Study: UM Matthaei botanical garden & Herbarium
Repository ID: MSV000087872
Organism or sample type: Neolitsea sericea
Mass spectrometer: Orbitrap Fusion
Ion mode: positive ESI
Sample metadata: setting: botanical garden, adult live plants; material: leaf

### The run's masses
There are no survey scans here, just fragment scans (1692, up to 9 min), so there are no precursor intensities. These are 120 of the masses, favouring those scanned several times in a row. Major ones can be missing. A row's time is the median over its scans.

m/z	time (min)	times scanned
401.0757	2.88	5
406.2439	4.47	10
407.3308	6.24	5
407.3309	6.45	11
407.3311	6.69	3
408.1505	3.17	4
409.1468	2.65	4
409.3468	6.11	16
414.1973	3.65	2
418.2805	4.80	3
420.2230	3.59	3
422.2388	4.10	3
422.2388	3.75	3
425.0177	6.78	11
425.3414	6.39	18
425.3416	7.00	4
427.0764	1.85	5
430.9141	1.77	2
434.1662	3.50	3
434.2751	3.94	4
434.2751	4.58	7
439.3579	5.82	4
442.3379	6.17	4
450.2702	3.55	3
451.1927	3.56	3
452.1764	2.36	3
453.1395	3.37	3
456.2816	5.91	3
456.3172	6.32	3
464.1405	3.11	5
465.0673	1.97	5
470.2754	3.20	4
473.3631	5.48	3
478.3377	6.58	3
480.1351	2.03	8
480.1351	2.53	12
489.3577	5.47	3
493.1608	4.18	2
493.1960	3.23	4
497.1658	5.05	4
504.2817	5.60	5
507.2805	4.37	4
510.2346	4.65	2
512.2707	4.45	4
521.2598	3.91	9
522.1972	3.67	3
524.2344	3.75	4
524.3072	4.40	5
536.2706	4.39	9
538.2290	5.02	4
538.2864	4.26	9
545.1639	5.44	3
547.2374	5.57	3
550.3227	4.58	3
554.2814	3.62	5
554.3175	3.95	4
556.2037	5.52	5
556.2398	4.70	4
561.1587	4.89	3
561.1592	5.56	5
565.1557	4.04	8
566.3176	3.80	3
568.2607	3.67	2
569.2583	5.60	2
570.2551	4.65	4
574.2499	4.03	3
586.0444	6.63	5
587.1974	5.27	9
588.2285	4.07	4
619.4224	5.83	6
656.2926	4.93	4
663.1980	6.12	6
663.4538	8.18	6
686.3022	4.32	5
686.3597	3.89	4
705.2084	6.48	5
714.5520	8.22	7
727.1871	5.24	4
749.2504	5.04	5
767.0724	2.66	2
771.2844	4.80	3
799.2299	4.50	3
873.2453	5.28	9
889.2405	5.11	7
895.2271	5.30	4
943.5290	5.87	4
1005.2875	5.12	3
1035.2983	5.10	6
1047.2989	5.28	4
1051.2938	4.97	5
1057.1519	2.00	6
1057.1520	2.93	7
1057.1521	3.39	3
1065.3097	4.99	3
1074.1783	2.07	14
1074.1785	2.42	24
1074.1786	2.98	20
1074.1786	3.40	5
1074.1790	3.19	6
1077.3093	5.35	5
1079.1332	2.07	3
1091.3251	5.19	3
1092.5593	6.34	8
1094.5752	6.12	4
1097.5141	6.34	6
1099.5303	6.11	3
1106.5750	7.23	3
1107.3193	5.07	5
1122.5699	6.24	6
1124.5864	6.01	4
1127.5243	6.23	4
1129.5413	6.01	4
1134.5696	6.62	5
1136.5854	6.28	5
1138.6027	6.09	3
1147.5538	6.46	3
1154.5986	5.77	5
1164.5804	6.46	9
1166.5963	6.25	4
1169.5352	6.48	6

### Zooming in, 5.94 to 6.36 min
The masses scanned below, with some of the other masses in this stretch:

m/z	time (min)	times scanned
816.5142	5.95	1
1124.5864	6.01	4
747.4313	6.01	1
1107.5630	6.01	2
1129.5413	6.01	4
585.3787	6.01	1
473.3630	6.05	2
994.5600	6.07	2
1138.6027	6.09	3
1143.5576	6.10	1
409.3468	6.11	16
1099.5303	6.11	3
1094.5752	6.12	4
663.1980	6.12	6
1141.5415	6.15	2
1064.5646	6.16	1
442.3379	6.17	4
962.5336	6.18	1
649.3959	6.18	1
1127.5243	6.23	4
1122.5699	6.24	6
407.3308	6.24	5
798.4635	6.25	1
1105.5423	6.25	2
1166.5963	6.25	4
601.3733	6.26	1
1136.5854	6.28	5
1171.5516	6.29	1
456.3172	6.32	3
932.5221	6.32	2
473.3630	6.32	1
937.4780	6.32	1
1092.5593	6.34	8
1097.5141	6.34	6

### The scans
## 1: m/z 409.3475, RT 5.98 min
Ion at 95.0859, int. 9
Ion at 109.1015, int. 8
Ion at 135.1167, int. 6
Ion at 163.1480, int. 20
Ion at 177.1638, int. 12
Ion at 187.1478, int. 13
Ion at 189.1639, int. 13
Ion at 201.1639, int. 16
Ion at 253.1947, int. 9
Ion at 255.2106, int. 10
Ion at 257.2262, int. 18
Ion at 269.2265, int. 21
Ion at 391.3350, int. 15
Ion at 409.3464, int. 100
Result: Composition C29H45O+; not identified further.
Fragment ions:
- 95.0859: C7H11+
- 109.1015: C8H13+
- 135.1167: C10H15+
- 163.1480: C12H19+
- 177.1638: C13H21+
- 187.1478: C14H19+
- 189.1639: C14H21+
- 201.1639: C15H21+
- 253.1947: C19H25+
- 255.2106: C19H27+
- 257.2262: C19H29+
- 269.2265: C20H29+
- 409.3464: C29H45O+ precursor

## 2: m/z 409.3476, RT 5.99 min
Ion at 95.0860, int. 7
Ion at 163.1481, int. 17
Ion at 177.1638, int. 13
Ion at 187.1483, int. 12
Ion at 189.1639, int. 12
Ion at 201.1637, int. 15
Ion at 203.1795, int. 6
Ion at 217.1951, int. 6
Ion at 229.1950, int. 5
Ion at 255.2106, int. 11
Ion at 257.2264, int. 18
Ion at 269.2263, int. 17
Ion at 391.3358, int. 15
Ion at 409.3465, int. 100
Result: Composition C29H45O+; not identified further.
Fragment ions:
- 95.0860: C7H11+
- 163.1481: C12H19+
- 177.1638: C13H21+
- 187.1483: C14H19+
- 189.1639: C14H21+
- 201.1637: C15H21+
- 203.1795: C15H23+
- 217.1951: C16H25+
- 229.1950: C17H25+
- 255.2106: C19H27+
- 257.2264: C19H29+
- 269.2263: C20H29+
- 391.3358: C29H43+ (loss of H2O)
- 409.3465: C29H45O+ precursor

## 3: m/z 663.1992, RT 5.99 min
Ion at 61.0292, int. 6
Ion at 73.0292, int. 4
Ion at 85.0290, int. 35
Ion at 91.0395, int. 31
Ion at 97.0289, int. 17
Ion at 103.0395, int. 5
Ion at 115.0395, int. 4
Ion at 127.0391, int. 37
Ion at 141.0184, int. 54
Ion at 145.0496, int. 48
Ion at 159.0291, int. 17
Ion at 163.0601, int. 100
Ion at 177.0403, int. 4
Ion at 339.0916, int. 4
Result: Composition C24H39O21+; not identified further. Likely class: Organooxygen compounds.
Fragment ions:
- 61.0292: C2H5O2+
- 73.0292: C3H5O2+
- 85.0290: C4H5O2+
- 91.0395: C3H7O3+
- 97.0289: C5H5O2+
- 103.0395: C4H7O3+
- 115.0395: C5H7O3+
- 127.0391: C6H7O3+
- 141.0184: C6H5O4+
- 145.0496: C6H9O4+
- 159.0291: C6H7O5+
- 163.0601: C6H11O5+

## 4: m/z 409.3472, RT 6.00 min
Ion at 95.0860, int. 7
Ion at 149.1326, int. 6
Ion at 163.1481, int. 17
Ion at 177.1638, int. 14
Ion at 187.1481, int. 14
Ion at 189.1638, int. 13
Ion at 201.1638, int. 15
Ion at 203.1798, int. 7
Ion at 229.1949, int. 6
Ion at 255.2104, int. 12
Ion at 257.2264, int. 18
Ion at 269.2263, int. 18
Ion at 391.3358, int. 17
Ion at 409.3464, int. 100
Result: Composition C29H45O+; not identified further.
Fragment ions:
- 95.0860: C7H11+
- 149.1326: C11H17+
- 163.1481: C12H19+
- 177.1638: C13H21+
- 187.1481: C14H19+
- 189.1638: C14H21+
- 201.1638: C15H21+
- 203.1798: C15H23+
- 229.1949: C17H25+
- 255.2104: C19H27+
- 257.2264: C19H29+
- 269.2263: C20H29+
- 391.3358: C29H43+ (loss of H2O)
- 409.3464: C29H45O+ precursor

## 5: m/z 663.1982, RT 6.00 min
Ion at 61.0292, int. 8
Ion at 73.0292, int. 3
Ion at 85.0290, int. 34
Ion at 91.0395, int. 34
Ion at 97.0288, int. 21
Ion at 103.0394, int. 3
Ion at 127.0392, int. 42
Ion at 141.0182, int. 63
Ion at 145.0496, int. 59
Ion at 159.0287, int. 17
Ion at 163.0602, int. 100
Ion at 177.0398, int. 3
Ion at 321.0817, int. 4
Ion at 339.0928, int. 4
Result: Composition C24H39O21+; not identified further. Likely class: Organooxygen compounds.
Fragment ions:
- 61.0292: C2H5O2+
- 85.0290: C4H5O2+
- 91.0395: C3H7O3+
- 97.0288: C5H5O2+
- 127.0392: C6H7O3+
- 141.0182: C6H5O4+
- 145.0496: C6H9O4+
- 159.0287: C6H7O5+
- 163.0602: C6H11O5+
- 321.0817: C12H17O10+
- 339.0928: C12H19O11+

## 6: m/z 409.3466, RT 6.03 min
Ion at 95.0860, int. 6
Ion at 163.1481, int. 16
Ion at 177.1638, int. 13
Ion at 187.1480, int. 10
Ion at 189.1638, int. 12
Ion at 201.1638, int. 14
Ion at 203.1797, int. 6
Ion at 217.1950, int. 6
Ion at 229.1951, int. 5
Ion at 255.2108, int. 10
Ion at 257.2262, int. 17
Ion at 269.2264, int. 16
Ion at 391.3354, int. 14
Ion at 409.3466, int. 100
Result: Composition C29H45O+; not identified further.
Fragment ions:
- 95.0860: C7H11+
- 163.1481: C12H19+
- 177.1638: C13H21+
- 187.1480: C14H19+
- 189.1638: C14H21+
- 201.1638: C15H21+
- 203.1797: C15H23+
- 217.1950: C16H25+
- 229.1951: C17H25+
- 255.2108: C19H27+
- 257.2262: C19H29+
- 269.2264: C20H29+
- 391.3354: C29H43+ (loss of H2O)
- 409.3466: C29H45O+ precursor

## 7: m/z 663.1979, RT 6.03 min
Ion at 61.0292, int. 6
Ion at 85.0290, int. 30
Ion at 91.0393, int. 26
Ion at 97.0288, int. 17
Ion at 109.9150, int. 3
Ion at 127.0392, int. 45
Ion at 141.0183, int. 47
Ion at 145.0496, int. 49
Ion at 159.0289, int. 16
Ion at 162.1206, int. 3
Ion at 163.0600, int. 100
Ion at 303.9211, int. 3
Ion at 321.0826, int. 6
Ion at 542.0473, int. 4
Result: Composition C24H39O21+; not identified further. Likely class: Organooxygen compounds.
Fragment ions:
- 61.0292: C2H5O2+
- 85.0290: C4H5O2+
- 91.0393: C3H7O3+
- 97.0288: C5H5O2+
- 127.0392: C6H7O3+
- 141.0183: C6H5O4+
- 145.0496: C6H9O4+
- 159.0289: C6H7O5+
- 163.0600: C6H11O5+
- 321.0826: C12H17O10+

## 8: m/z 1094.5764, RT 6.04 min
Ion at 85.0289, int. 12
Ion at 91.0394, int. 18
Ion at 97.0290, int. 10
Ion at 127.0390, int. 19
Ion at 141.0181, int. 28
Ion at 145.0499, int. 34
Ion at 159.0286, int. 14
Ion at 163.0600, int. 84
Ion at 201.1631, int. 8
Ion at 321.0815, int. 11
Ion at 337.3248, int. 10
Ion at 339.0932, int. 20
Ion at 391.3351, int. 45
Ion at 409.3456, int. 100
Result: Likely formula C52H84O23 ([M+NH4]+, ion C52H88NO23+). Likely class: Prenol lipids.
Fragment ions:
- 85.0289: C4H5O2+
- 91.0394: C3H7O3+
- 97.0290: C5H5O2+
- 127.0390: C6H7O3+
- 141.0181: C6H5O4+
- 145.0499: C6H9O4+
- 159.0286: C6H7O5+
- 163.0600: C6H11O5+
- 201.1631: C15H21+
- 321.0815: C12H17O10+
- 339.0932: C12H19O11+
- 391.3351: C29H43+
- 409.3456: C29H45O+

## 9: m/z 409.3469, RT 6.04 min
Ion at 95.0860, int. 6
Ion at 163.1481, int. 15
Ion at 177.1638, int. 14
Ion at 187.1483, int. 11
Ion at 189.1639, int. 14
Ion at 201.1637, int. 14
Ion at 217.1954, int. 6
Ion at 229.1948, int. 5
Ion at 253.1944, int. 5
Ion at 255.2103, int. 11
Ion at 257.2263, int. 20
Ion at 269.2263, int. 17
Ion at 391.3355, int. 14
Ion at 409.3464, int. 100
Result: Composition C29H45O+; not identified further.
Fragment ions:
- 95.0860: C7H11+
- 163.1481: C12H19+
- 177.1638: C13H21+
- 187.1483: C14H19+
- 189.1639: C14H21+
- 201.1637: C15H21+
- 217.1954: C16H25+
- 229.1948: C17H25+
- 253.1944: C19H25+
- 255.2103: C19H27+
- 257.2263: C19H29+
- 269.2263: C20H29+
- 391.3355: C29H43+ (loss of H2O)
- 409.3464: C29H45O+ precursor

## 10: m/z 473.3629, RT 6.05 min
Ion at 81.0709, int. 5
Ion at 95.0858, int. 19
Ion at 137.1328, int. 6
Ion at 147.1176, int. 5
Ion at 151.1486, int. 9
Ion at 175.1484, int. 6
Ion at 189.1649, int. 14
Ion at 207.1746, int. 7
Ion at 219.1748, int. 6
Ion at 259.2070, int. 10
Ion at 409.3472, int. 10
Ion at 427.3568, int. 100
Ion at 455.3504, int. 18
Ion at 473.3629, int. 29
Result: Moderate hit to Hederagenin, C1CC2(C)C(CCC3(C)C2CC=C2C4CC(C)(C)CCC4(C(=O)O)CCC23C)C(C)(CO)C1O; C30H48O4 as [M+H]+. The formula is firmer than the structure. Belongs to Lipids and lipid-like molecules > Prenol lipids.
Fragment ions:
- 81.0709: C6H9+
- 95.0858: C7H11+
- 147.1176: C11H15+
- 175.1484: C13H19+
- 207.1746: C14H23O+
- 219.1748: C15H23O+
- 409.3472: C29H45O+ (loss of CH2O2 + H2O)
- 427.3568: C29H47O2+ (loss of CH2O2)
- 473.3629: C30H49O4+ precursor

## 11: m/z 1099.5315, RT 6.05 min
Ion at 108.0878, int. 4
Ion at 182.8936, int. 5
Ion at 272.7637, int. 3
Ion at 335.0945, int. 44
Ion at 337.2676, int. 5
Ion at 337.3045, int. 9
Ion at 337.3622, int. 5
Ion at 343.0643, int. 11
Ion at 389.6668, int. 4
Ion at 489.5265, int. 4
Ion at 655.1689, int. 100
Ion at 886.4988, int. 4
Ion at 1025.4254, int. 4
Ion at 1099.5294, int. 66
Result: Appears at about the same time as scan 8, and together they fit one molecule, C52H84O23, as [M+NH4]+ there and [M+Na]+ here. The ion is then C52H84NaO23+.
Fragment ions:
- 335.0945: C11H20NaO10+
- 343.0643: C12H16NaO10+
- 655.1689: C23H36NaO20+
- 1099.5294: C52H84NaO23+ precursor

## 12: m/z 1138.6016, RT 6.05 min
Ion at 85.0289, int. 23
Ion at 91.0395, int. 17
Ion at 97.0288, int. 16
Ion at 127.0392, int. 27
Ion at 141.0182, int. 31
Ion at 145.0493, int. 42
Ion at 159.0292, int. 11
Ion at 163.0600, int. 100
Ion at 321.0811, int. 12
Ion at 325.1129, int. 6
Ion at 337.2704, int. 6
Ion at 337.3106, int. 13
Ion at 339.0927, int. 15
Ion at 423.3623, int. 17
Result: Tentatively Camellioside D, CC1(C)CCC2(CO)C(O)CC3(C)C(=CCC4C5(C)CCC(OC6OC(C(=O)O)C(O)C(OC7OC(CO)C(O)C(O)C7OC7OC(CO)C(O)C(O)C7O)C6OC6OC(CO)C(O)C(O)C6O)C(C)(C)C5CCC43C)C2C1 or a related isomer (C54H88O24, [M+NH4]+). Likely class: Prenol lipids.
Fragment ions:
- 85.0289: C4H5O2+
- 91.0395: C3H7O3+
- 97.0288: C5H5O2+
- 127.0392: C6H7O3+
- 141.0182: C6H5O4+
- 145.0493: C6H9O4+
- 159.0292: C6H7O5+
- 163.0600: C6H11O5+
- 321.0811: C12H17O10+
- 325.1129: C12H21O10+
- 337.3106: C22H41O2+
- 339.0927: C12H19O11+
- 423.3623: C30H47O+

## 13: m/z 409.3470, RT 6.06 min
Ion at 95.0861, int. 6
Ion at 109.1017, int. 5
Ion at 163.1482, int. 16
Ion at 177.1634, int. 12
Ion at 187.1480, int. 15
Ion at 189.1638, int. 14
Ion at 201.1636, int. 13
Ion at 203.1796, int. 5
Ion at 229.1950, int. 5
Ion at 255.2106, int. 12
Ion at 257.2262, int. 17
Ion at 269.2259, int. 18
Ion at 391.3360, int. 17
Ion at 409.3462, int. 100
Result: Composition C29H45O+; not identified further.
Fragment ions:
- 95.0861: C7H11+
- 109.1017: C8H13+
- 163.1482: C12H19+
- 177.1634: C13H21+
- 187.1480: C14H19+
- 189.1638: C14H21+
- 201.1636: C15H21+
- 203.1796: C15H23+
- 229.1950: C17H25+
- 255.2106: C19H27+
- 257.2262: C19H29+
- 269.2259: C20H29+
- 391.3360: C29H43+ (loss of H2O)
- 409.3462: C29H45O+ precursor

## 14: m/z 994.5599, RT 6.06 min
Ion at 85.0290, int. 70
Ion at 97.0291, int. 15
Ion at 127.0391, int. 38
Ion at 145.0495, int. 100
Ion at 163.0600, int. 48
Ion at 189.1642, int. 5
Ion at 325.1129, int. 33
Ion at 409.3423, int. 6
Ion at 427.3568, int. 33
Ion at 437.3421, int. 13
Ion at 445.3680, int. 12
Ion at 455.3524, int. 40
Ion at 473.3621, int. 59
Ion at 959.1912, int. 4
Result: Level 3: related to the [M+NH4]+ ion of Mogroside III-A1, CC(CCC(OC1OC(COC2OC(CO)C(O)C(O)C2O)C(O)C(O)C1OC1OC(CO)C(O)C(O)C1O)C(C)(C)O)C1CCC2(C)C3CC=C4C(CCC(O)C4(C)C)C3(C)C(O)CC12C, with +O -H2 (+13.9793 Da). Likely C48H80O20, observed as [M+NH4]+. The scaffold is a hypothesis.
Fragment ions:
- 85.0290: C4H5O2+
- 97.0291: C5H5O2+
- 127.0391: C6H7O3+
- 145.0495: C6H9O4+
- 163.0600: C6H11O5+
- 325.1129: C12H21O10+
- 437.3421: C30H45O2+
- 455.3524: C30H47O3+
- 473.3621: C30H49O4+

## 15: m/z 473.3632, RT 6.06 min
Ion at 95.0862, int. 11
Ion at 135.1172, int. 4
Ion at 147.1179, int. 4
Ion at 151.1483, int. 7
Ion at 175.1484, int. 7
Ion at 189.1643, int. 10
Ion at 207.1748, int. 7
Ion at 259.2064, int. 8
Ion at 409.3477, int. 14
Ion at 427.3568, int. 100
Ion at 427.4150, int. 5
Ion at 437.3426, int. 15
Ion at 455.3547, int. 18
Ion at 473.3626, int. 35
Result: Level 3: C30H48O4 | [M+H]+ | Hederagenin or isomer | CC1(C)CCC2(C(=O)O)CCC3(C)C(=CCC4C5(C)CCC(O)C(C)(CO)C5CCC43C)C2C1. (Lipids and lipid-like molecules > Prenol lipids).
Fragment ions:
- 95.0862: C7H11+
- 135.1172: C10H15+
- 147.1179: C11H15+
- 175.1484: C13H19+
- 189.1643: C14H21+
- 207.1748: C14H23O+
- 409.3477: C29H45O+ (loss of CH2O2 + H2O)
- 427.3568: C29H47O2+ (loss of CH2O2)
- 437.3426: C30H45O2+ (loss of 2 H2O)
- 473.3626: C30H49O4+ precursor

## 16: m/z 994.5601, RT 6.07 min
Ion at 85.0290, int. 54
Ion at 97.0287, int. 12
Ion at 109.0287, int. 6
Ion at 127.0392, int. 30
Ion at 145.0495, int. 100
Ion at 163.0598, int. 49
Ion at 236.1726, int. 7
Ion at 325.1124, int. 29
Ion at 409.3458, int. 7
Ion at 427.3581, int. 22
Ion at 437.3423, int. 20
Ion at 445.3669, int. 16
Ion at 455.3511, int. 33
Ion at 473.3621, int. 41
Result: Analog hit: Mogroside III-A1 | CC(CCC(OC1OC(COC2OC(CO)C(O)C(O)C2O)C(O)C(O)C1OC1OC(CO)C(O)C(O)C1O)C(C)(C)O)C1CCC2(C)C3CC=C4C(CCC(O)C4(C)C)C3(C)C(O)CC12C | [M+NH4]+ | delta +13.9793 | +O -H2. Formula C48H80O20, [M+NH4]+. The scaffold is a hypothesis.
Fragment ions:
- 85.0290: C4H5O2+
- 97.0287: C5H5O2+
- 127.0392: C6H7O3+
- 145.0495: C6H9O4+
- 163.0598: C6H11O5+
- 325.1124: C12H21O10+
- 437.3423: C30H45O2+
- 455.3511: C30H47O3+
- 473.3621: C30H49O4+

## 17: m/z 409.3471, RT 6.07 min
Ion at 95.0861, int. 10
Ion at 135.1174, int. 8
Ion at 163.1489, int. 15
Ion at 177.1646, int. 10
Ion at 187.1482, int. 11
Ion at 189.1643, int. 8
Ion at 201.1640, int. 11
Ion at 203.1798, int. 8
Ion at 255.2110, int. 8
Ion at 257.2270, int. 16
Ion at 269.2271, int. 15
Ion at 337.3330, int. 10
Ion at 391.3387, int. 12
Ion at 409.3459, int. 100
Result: Composition C29H45O+; not identified further.
Fragment ions:
- 95.0861: C7H11+
- 135.1174: C10H15+
- 163.1489: C12H19+
- 177.1646: C13H21+
- 187.1482: C14H19+
- 189.1643: C14H21+
- 201.1640: C15H21+
- 203.1798: C15H23+
- 255.2110: C19H27+
- 257.2270: C19H29+
- 269.2271: C20H29+
- 409.3459: C29H45O+ precursor

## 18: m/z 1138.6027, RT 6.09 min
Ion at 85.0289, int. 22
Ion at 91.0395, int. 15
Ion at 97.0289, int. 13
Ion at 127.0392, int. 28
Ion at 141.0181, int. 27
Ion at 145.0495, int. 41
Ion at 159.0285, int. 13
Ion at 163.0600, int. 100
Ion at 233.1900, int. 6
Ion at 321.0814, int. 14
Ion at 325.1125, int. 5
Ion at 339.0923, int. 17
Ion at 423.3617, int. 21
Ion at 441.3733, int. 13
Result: Tentatively Camellioside D, CC1(C)CCC2(CO)C(O)CC3(C)C(=CCC4C5(C)CCC(OC6OC(C(=O)O)C(O)C(OC7OC(CO)C(O)C(O)C7OC7OC(CO)C(O)C(O)C7O)C6OC6OC(CO)C(O)C(O)C6O)C(C)(C)C5CCC43C)C2C1 or a related isomer (C54H88O24, [M+NH4]+). Likely class: Prenol lipids.
Fragment ions:
- 85.0289: C4H5O2+
- 91.0395: C3H7O3+
- 97.0289: C5H5O2+
- 127.0392: C6H7O3+
- 141.0181: C6H5O4+
- 145.0495: C6H9O4+
- 159.0285: C6H7O5+
- 163.0600: C6H11O5+
- 233.1900: C16H25O+
- 321.0814: C12H17O10+
- 325.1125: C12H21O10+
- 339.0923: C12H19O11+
- 423.3617: C30H47O+
- 441.3733: C30H49O2+

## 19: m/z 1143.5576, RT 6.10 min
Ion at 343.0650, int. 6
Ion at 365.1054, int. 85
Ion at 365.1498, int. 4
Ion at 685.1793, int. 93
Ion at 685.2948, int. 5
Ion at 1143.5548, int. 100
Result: Comes out with scan 12, and together they fit one molecule, C54H88O24, as [M+NH4]+ there and [M+Na]+ here. The ion is then C54H88NaO24+.
Fragment ions:
- 365.1054: C12H22NaO11+
- 685.1793: C24H38NaO21+
- 1143.5548: C54H88NaO24+ precursor

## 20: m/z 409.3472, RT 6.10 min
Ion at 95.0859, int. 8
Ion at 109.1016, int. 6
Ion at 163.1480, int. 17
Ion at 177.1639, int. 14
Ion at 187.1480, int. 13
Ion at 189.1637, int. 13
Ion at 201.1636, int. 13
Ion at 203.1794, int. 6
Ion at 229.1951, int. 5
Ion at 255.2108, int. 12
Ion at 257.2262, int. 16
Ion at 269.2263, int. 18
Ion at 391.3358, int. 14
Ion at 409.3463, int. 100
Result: Composition C29H45O+; not identified further.
Fragment ions:
- 95.0859: C7H11+
- 109.1016: C8H13+
- 163.1480: C12H19+
- 177.1639: C13H21+
- 187.1480: C14H19+
- 189.1637: C14H21+
- 201.1636: C15H21+
- 203.1794: C15H23+
- 229.1951: C17H25+
- 255.2108: C19H27+
- 257.2262: C19H29+
- 269.2263: C20H29+
- 391.3358: C29H43+ (loss of H2O)
- 409.3463: C29H45O+ precursor

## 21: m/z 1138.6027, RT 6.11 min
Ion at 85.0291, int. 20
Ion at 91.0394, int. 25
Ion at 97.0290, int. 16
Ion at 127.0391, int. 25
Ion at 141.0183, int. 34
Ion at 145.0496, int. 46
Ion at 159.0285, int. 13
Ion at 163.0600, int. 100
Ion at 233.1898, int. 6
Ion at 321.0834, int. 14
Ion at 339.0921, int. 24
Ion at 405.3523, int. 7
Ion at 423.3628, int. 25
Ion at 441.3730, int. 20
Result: Tentatively Camellioside D, CC1(C)CCC2(CO)C(O)CC3(C)C(=CCC4C5(C)CCC(OC6OC(C(=O)O)C(O)C(OC7OC(CO)C(O)C(O)C7OC7OC(CO)C(O)C(O)C7O)C6OC6OC(CO)C(O)C(O)C6O)C(C)(C)C5CCC43C)C2C1 or a related isomer (C54H88O24, [M+NH4]+). Likely class: Prenol lipids.
Fragment ions:
- 85.0291: C4H5O2+
- 91.0394: C3H7O3+
- 97.0290: C5H5O2+
- 127.0391: C6H7O3+
- 141.0183: C6H5O4+
- 145.0496: C6H9O4+
- 159.0285: C6H7O5+
- 163.0600: C6H11O5+
- 233.1898: C16H25O+
- 339.0921: C12H19O11+
- 405.3523: C30H45+
- 423.3628: C30H47O+
- 441.3730: C30H49O2+

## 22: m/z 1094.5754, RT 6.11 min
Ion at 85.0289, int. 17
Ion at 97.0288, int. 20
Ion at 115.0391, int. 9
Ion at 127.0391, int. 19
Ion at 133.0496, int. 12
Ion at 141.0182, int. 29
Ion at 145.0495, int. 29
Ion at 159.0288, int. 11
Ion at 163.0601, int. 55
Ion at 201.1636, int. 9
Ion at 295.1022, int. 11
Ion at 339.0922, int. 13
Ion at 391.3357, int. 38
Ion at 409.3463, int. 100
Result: Likely formula C52H84O23 ([M+NH4]+, ion C52H88NO23+). Likely class: Prenol lipids.
Fragment ions:
- 85.0289: C4H5O2+
- 97.0288: C5H5O2+
- 115.0391: C5H7O3+
- 127.0391: C6H7O3+
- 133.0496: C5H9O4+
- 141.0182: C6H5O4+
- 145.0495: C6H9O4+
- 159.0288: C6H7O5+
- 163.0601: C6H11O5+
- 201.1636: C15H21+
- 295.1022: C11H19O9+
- 339.0922: C12H19O11+
- 391.3357: C29H43+
- 409.3463: C29H45O+

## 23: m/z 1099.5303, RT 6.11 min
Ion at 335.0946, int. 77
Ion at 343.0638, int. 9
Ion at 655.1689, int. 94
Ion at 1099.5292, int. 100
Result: Comes out with scan 8, and together they fit one molecule, C52H84O23, as [M+NH4]+ there and [M+Na]+ here. That would make the ion C52H84NaO23+.
Fragment ions:
- 335.0946: C11H20NaO10+
- 343.0638: C12H16NaO10+
- 655.1689: C23H36NaO20+
- 1099.5292: C52H84NaO23+ precursor

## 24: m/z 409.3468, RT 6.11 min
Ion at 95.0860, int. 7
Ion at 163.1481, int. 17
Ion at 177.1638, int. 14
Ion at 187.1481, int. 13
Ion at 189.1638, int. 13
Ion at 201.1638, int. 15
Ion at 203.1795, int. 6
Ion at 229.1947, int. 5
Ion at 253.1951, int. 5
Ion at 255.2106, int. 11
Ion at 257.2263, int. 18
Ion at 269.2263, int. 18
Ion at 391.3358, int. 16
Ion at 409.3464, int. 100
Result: Composition C29H45O+; not identified further.
Fragment ions:
- 95.0860: C7H11+
- 163.1481: C12H19+
- 177.1638: C13H21+
- 187.1481: C14H19+
- 189.1638: C14H21+
- 201.1638: C15H21+
- 203.1795: C15H23+
- 229.1947: C17H25+
- 253.1951: C19H25+
- 255.2106: C19H27+
- 257.2263: C19H29+
- 269.2263: C20H29+
- 391.3358: C29H43+ (loss of H2O)
- 409.3464: C29H45O+ precursor

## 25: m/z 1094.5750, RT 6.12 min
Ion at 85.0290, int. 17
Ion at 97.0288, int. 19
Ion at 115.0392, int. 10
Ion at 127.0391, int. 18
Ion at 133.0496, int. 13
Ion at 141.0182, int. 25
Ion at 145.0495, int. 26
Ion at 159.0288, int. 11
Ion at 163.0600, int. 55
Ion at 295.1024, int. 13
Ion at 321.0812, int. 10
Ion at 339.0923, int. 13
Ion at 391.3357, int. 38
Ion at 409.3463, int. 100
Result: Likely formula C52H84O23 ([M+NH4]+, ion C52H88NO23+). Likely class: Prenol lipids.
Fragment ions:
- 85.0290: C4H5O2+
- 97.0288: C5H5O2+
- 115.0392: C5H7O3+
- 127.0391: C6H7O3+
- 133.0496: C5H9O4+
- 141.0182: C6H5O4+
- 145.0495: C6H9O4+
- 159.0288: C6H7O5+
- 163.0600: C6H11O5+
- 295.1024: C11H19O9+
- 321.0812: C12H17O10+
- 339.0923: C12H19O11+
- 391.3357: C29H43+
- 409.3463: C29H45O+

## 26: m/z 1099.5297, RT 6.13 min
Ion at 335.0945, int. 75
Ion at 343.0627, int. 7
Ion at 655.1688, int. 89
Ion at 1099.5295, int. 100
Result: Appears at about the same time as scan 8, and together they fit one molecule, C52H84O23, as [M+NH4]+ there and [M+Na]+ here. That would make the ion C52H84NaO23+.
Fragment ions:
- 335.0945: C11H20NaO10+
- 655.1688: C23H36NaO20+
- 1099.5295: C52H84NaO23+ precursor

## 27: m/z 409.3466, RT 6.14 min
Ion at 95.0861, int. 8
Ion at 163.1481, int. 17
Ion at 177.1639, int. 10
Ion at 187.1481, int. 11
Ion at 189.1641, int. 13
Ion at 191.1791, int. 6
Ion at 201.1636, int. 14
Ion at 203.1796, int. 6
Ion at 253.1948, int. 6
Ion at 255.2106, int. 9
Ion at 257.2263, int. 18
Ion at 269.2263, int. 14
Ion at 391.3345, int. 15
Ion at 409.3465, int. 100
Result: Composition C29H45O+; not identified further. Possibly formed in the source.
Fragment ions:
- 95.0861: C7H11+
- 163.1481: C12H19+
- 177.1639: C13H21+
- 187.1481: C14H19+
- 189.1641: C14H21+
- 191.1791: C14H23+
- 201.1636: C15H21+
- 203.1796: C15H23+
- 253.1948: C19H25+
- 255.2106: C19H27+
- 257.2263: C19H29+
- 269.2263: C20H29+
- 409.3465: C29H45O+ precursor

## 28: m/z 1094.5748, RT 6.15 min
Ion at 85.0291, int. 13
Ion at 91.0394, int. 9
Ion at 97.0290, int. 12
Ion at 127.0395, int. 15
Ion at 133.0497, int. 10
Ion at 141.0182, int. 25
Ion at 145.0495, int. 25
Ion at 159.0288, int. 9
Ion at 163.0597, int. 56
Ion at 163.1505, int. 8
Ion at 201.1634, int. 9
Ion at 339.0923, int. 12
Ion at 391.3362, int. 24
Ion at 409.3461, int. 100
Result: Likely formula C52H84O23 ([M+NH4]+, ion C52H88NO23+). Likely class: Prenol lipids.
Fragment ions:
- 85.0291: C4H5O2+
- 91.0394: C3H7O3+
- 97.0290: C5H5O2+
- 127.0395: C6H7O3+
- 133.0497: C5H9O4+
- 141.0182: C6H5O4+
- 145.0495: C6H9O4+
- 159.0288: C6H7O5+
- 163.0597: C6H11O5+
- 201.1634: C15H21+
- 339.0923: C12H19O11+
- 391.3362: C29H43+
- 409.3461: C29H45O+

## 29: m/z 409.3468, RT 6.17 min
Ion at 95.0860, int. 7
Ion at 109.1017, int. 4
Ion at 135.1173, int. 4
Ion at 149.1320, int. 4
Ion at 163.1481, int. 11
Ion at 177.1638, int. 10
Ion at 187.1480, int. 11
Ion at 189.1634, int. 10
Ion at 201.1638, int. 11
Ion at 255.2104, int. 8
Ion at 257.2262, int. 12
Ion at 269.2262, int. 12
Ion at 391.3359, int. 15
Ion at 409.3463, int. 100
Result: Composition C29H45O+; not identified further. Possibly formed in the source.
Fragment ions:
- 95.0860: C7H11+
- 109.1017: C8H13+
- 135.1173: C10H15+
- 149.1320: C11H17+
- 163.1481: C12H19+
- 177.1638: C13H21+
- 187.1480: C14H19+
- 189.1634: C14H21+
- 201.1638: C15H21+
- 255.2104: C19H27+
- 257.2262: C19H29+
- 269.2262: C20H29+
- 391.3359: C29H43+ (loss of H2O)
- 409.3463: C29H45O+ precursor

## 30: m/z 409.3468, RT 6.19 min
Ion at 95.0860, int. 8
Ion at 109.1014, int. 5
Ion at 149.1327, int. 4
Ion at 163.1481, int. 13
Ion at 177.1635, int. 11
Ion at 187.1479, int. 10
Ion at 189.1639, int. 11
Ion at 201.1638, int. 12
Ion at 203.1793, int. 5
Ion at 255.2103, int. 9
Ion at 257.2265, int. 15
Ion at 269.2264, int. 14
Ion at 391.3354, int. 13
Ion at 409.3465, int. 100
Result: Composition C29H45O+; not identified further. Possibly formed in the source.
Fragment ions:
- 95.0860: C7H11+
- 109.1014: C8H13+
- 149.1327: C11H17+
- 163.1481: C12H19+
- 177.1635: C13H21+
- 187.1479: C14H19+
- 189.1639: C14H21+
- 201.1638: C15H21+
- 203.1793: C15H23+
- 255.2103: C19H27+
- 257.2265: C19H29+
- 269.2264: C20H29+
- 391.3354: C29H43+ (loss of H2O)
- 409.3465: C29H45O+ precursor

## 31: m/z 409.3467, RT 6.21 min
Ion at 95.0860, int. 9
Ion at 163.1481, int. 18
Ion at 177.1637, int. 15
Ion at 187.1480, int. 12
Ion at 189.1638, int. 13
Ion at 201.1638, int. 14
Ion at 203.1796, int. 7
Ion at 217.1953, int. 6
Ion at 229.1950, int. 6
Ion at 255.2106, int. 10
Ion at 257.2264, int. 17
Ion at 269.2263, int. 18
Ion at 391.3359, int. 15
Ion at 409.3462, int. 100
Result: Composition C29H45O+; not identified further. Possibly formed in the source.
Fragment ions:
- 95.0860: C7H11+
- 163.1481: C12H19+
- 177.1637: C13H21+
- 187.1480: C14H19+
- 189.1638: C14H21+
- 201.1638: C15H21+
- 203.1796: C15H23+
- 217.1953: C16H25+
- 229.1950: C17H25+
- 255.2106: C19H27+
- 257.2264: C19H29+
- 269.2263: C20H29+
- 391.3359: C29H43+ (loss of H2O)
- 409.3462: C29H45O+ precursor

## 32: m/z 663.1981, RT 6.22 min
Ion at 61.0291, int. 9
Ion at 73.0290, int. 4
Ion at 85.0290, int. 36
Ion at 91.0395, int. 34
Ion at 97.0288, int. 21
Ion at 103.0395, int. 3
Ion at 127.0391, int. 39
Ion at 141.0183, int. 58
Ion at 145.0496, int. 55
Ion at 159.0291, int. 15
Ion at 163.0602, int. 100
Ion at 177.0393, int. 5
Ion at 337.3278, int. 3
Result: Composition C24H39O21+; not identified further. Likely class: Organooxygen compounds.
Fragment ions:
- 61.0291: C2H5O2+
- 85.0290: C4H5O2+
- 91.0395: C3H7O3+
- 97.0288: C5H5O2+
- 127.0391: C6H7O3+
- 141.0183: C6H5O4+
- 145.0496: C6H9O4+
- 159.0291: C6H7O5+
- 163.0602: C6H11O5+
- 177.0393: C6H9O6+

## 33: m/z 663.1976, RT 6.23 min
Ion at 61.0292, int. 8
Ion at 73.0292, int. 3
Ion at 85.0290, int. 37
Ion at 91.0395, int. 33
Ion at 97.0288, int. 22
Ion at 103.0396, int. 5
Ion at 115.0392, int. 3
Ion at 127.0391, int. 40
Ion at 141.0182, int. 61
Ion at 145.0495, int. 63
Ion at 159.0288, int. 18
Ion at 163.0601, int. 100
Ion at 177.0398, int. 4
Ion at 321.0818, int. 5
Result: Composition C24H39O21+; not identified further. Likely class: Organooxygen compounds.
Fragment ions:
- 61.0292: C2H5O2+
- 85.0290: C4H5O2+
- 91.0395: C3H7O3+
- 97.0288: C5H5O2+
- 103.0396: C4H7O3+
- 127.0391: C6H7O3+
- 141.0182: C6H5O4+
- 145.0495: C6H9O4+
- 159.0288: C6H7O5+
- 163.0601: C6H11O5+
- 177.0398: C6H9O6+
- 321.0818: C12H17O10+

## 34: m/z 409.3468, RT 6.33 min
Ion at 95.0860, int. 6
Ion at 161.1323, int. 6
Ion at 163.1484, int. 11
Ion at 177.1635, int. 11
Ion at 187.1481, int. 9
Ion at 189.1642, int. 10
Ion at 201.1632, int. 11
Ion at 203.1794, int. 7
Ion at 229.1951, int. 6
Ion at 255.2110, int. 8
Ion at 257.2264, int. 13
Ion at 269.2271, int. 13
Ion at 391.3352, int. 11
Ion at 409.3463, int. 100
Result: Composition C29H45O+; not identified further. Possibly formed in the source.
Fragment ions:
- 95.0860: C7H11+
- 161.1323: C12H17+
- 163.1484: C12H19+
- 177.1635: C13H21+
- 187.1481: C14H19+
- 189.1642: C14H21+
- 201.1632: C15H21+
- 203.1794: C15H23+
- 229.1951: C17H25+
- 255.2110: C19H27+
- 257.2264: C19H29+
- 269.2271: C20H29+
- 391.3352: C29H43+ (loss of H2O)
- 409.3463: C29H45O+ precursor

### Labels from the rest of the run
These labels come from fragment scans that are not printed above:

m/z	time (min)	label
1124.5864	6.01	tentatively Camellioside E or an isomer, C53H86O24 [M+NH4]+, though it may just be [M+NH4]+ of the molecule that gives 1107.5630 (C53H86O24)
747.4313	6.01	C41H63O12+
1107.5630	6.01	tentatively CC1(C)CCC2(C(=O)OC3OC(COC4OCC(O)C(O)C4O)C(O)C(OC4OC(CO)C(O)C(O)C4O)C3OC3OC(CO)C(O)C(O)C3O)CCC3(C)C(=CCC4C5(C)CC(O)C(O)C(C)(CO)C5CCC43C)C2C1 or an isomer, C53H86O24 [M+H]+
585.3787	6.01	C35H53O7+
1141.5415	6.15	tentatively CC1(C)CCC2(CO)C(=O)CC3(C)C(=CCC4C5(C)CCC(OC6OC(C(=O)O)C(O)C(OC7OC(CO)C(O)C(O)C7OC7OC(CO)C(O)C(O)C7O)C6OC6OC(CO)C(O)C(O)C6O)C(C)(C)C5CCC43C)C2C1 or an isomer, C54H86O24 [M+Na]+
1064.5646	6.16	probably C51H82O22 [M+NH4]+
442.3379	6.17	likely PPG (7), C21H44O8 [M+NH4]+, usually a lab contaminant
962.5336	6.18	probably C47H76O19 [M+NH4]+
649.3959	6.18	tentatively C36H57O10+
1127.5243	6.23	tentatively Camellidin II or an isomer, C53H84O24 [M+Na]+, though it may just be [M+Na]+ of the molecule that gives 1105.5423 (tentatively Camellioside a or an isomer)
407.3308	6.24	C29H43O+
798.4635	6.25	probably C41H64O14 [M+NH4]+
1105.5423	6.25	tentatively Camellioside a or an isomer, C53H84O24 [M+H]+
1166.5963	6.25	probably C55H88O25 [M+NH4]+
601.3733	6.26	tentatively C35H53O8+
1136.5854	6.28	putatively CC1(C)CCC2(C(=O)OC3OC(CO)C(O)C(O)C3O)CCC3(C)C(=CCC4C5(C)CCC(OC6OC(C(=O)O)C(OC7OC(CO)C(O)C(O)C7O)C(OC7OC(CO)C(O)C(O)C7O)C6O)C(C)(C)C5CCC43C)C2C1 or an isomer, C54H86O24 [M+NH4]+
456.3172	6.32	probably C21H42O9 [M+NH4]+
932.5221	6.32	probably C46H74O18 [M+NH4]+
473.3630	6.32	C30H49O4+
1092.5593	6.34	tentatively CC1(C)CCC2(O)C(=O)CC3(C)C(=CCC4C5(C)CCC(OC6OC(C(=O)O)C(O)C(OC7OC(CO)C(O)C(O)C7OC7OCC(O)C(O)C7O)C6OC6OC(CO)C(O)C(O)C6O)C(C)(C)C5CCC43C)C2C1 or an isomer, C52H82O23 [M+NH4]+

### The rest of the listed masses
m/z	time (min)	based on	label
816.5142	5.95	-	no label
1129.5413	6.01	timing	probably [M+Na]+ of the molecule that gives 1107.5630 (C53H86O24)
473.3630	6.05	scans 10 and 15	tentatively Hederagenin or an isomer, C30H48O4 [M+H]+
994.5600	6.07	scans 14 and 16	probably C48H80O20 [M+NH4]+
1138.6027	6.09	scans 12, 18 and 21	tentatively Camellioside D or an isomer, C54H88O24 [M+NH4]+
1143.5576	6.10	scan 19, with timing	probably [M+Na]+ of the molecule that gives 1138.6027 (tentatively Camellioside D or an isomer)
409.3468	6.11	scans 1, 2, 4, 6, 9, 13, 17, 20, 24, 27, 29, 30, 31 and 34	C29H45O+
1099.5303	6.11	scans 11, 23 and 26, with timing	probably [M+Na]+ of the molecule that gives 1094.5752 (C52H84O23)
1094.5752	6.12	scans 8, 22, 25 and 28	probably C52H84O23 [M+NH4]+
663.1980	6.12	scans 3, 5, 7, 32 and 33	C24H39O21+
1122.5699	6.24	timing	probably [M+NH4]+ of the molecule that gives 1105.5423 (tentatively Camellioside a or an isomer)
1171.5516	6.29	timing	probably [M+Na]+ of the molecule that gives 1166.5963 (C55H88O25)
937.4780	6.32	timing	probably [M+Na]+ of the molecule that gives 932.5221 (C46H74O18)
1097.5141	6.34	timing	probably [M+Na]+ of the molecule that gives 1092.5593 (C52H82O23)

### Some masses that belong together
- At 6.01 min, 2 masses probably come from one molecule, tentatively CC1(C)CCC2(C(=O)OC3OC(COC4OCC(O)C(O)C4O)C(O)C(OC4OC(CO)C(O)C(O)C4O)C3OC3OC(CO)C(O)C(O)C3O)CCC3(C)C(=CCC4C5(C)CC(O)C(O)C(C)(CO)C5CCC43C)C2C1 or an isomer (C53H86O24): 1107.5630 [M+H]+ and 1129.5413 [M+Na]+.
- At 6.09 min, 2 masses probably come from one molecule, tentatively Camellioside D or an isomer (C54H88O24): 1138.6027 [M+NH4]+ and 1143.5576 [M+Na]+.
- At 6.12 min, 2 masses probably come from one molecule, C52H84O23: 1094.5752 [M+NH4]+ and 1099.5303 [M+Na]+.
- At 6.25 min, 2 masses probably come from one molecule, tentatively Camellioside a or an isomer (C53H84O24): 1105.5423 [M+H]+ and 1122.5699 [M+NH4]+.
- At 6.25 min, 2 masses probably come from one molecule, C55H88O25: 1166.5963 [M+NH4]+ and 1171.5516 [M+Na]+.
- At 6.32 min, 2 masses probably come from one molecule, C46H74O18: 932.5221 [M+NH4]+ and 937.4780 [M+Na]+.
- At 6.34 min, 2 masses probably come from one molecule, tentatively CC1(C)CCC2(O)C(=O)CC3(C)C(=CCC4C5(C)CCC(OC6OC(C(=O)O)C(O)C(OC7OC(CO)C(O)C(O)C7OC7OCC(O)C(O)C7O)C6OC6OC(CO)C(O)C(O)C6O)C(C)(C)C5CCC43C)C2C1 or an isomer (C52H82O23): 1092.5593 [M+NH4]+ and 1097.5141 [M+Na]+.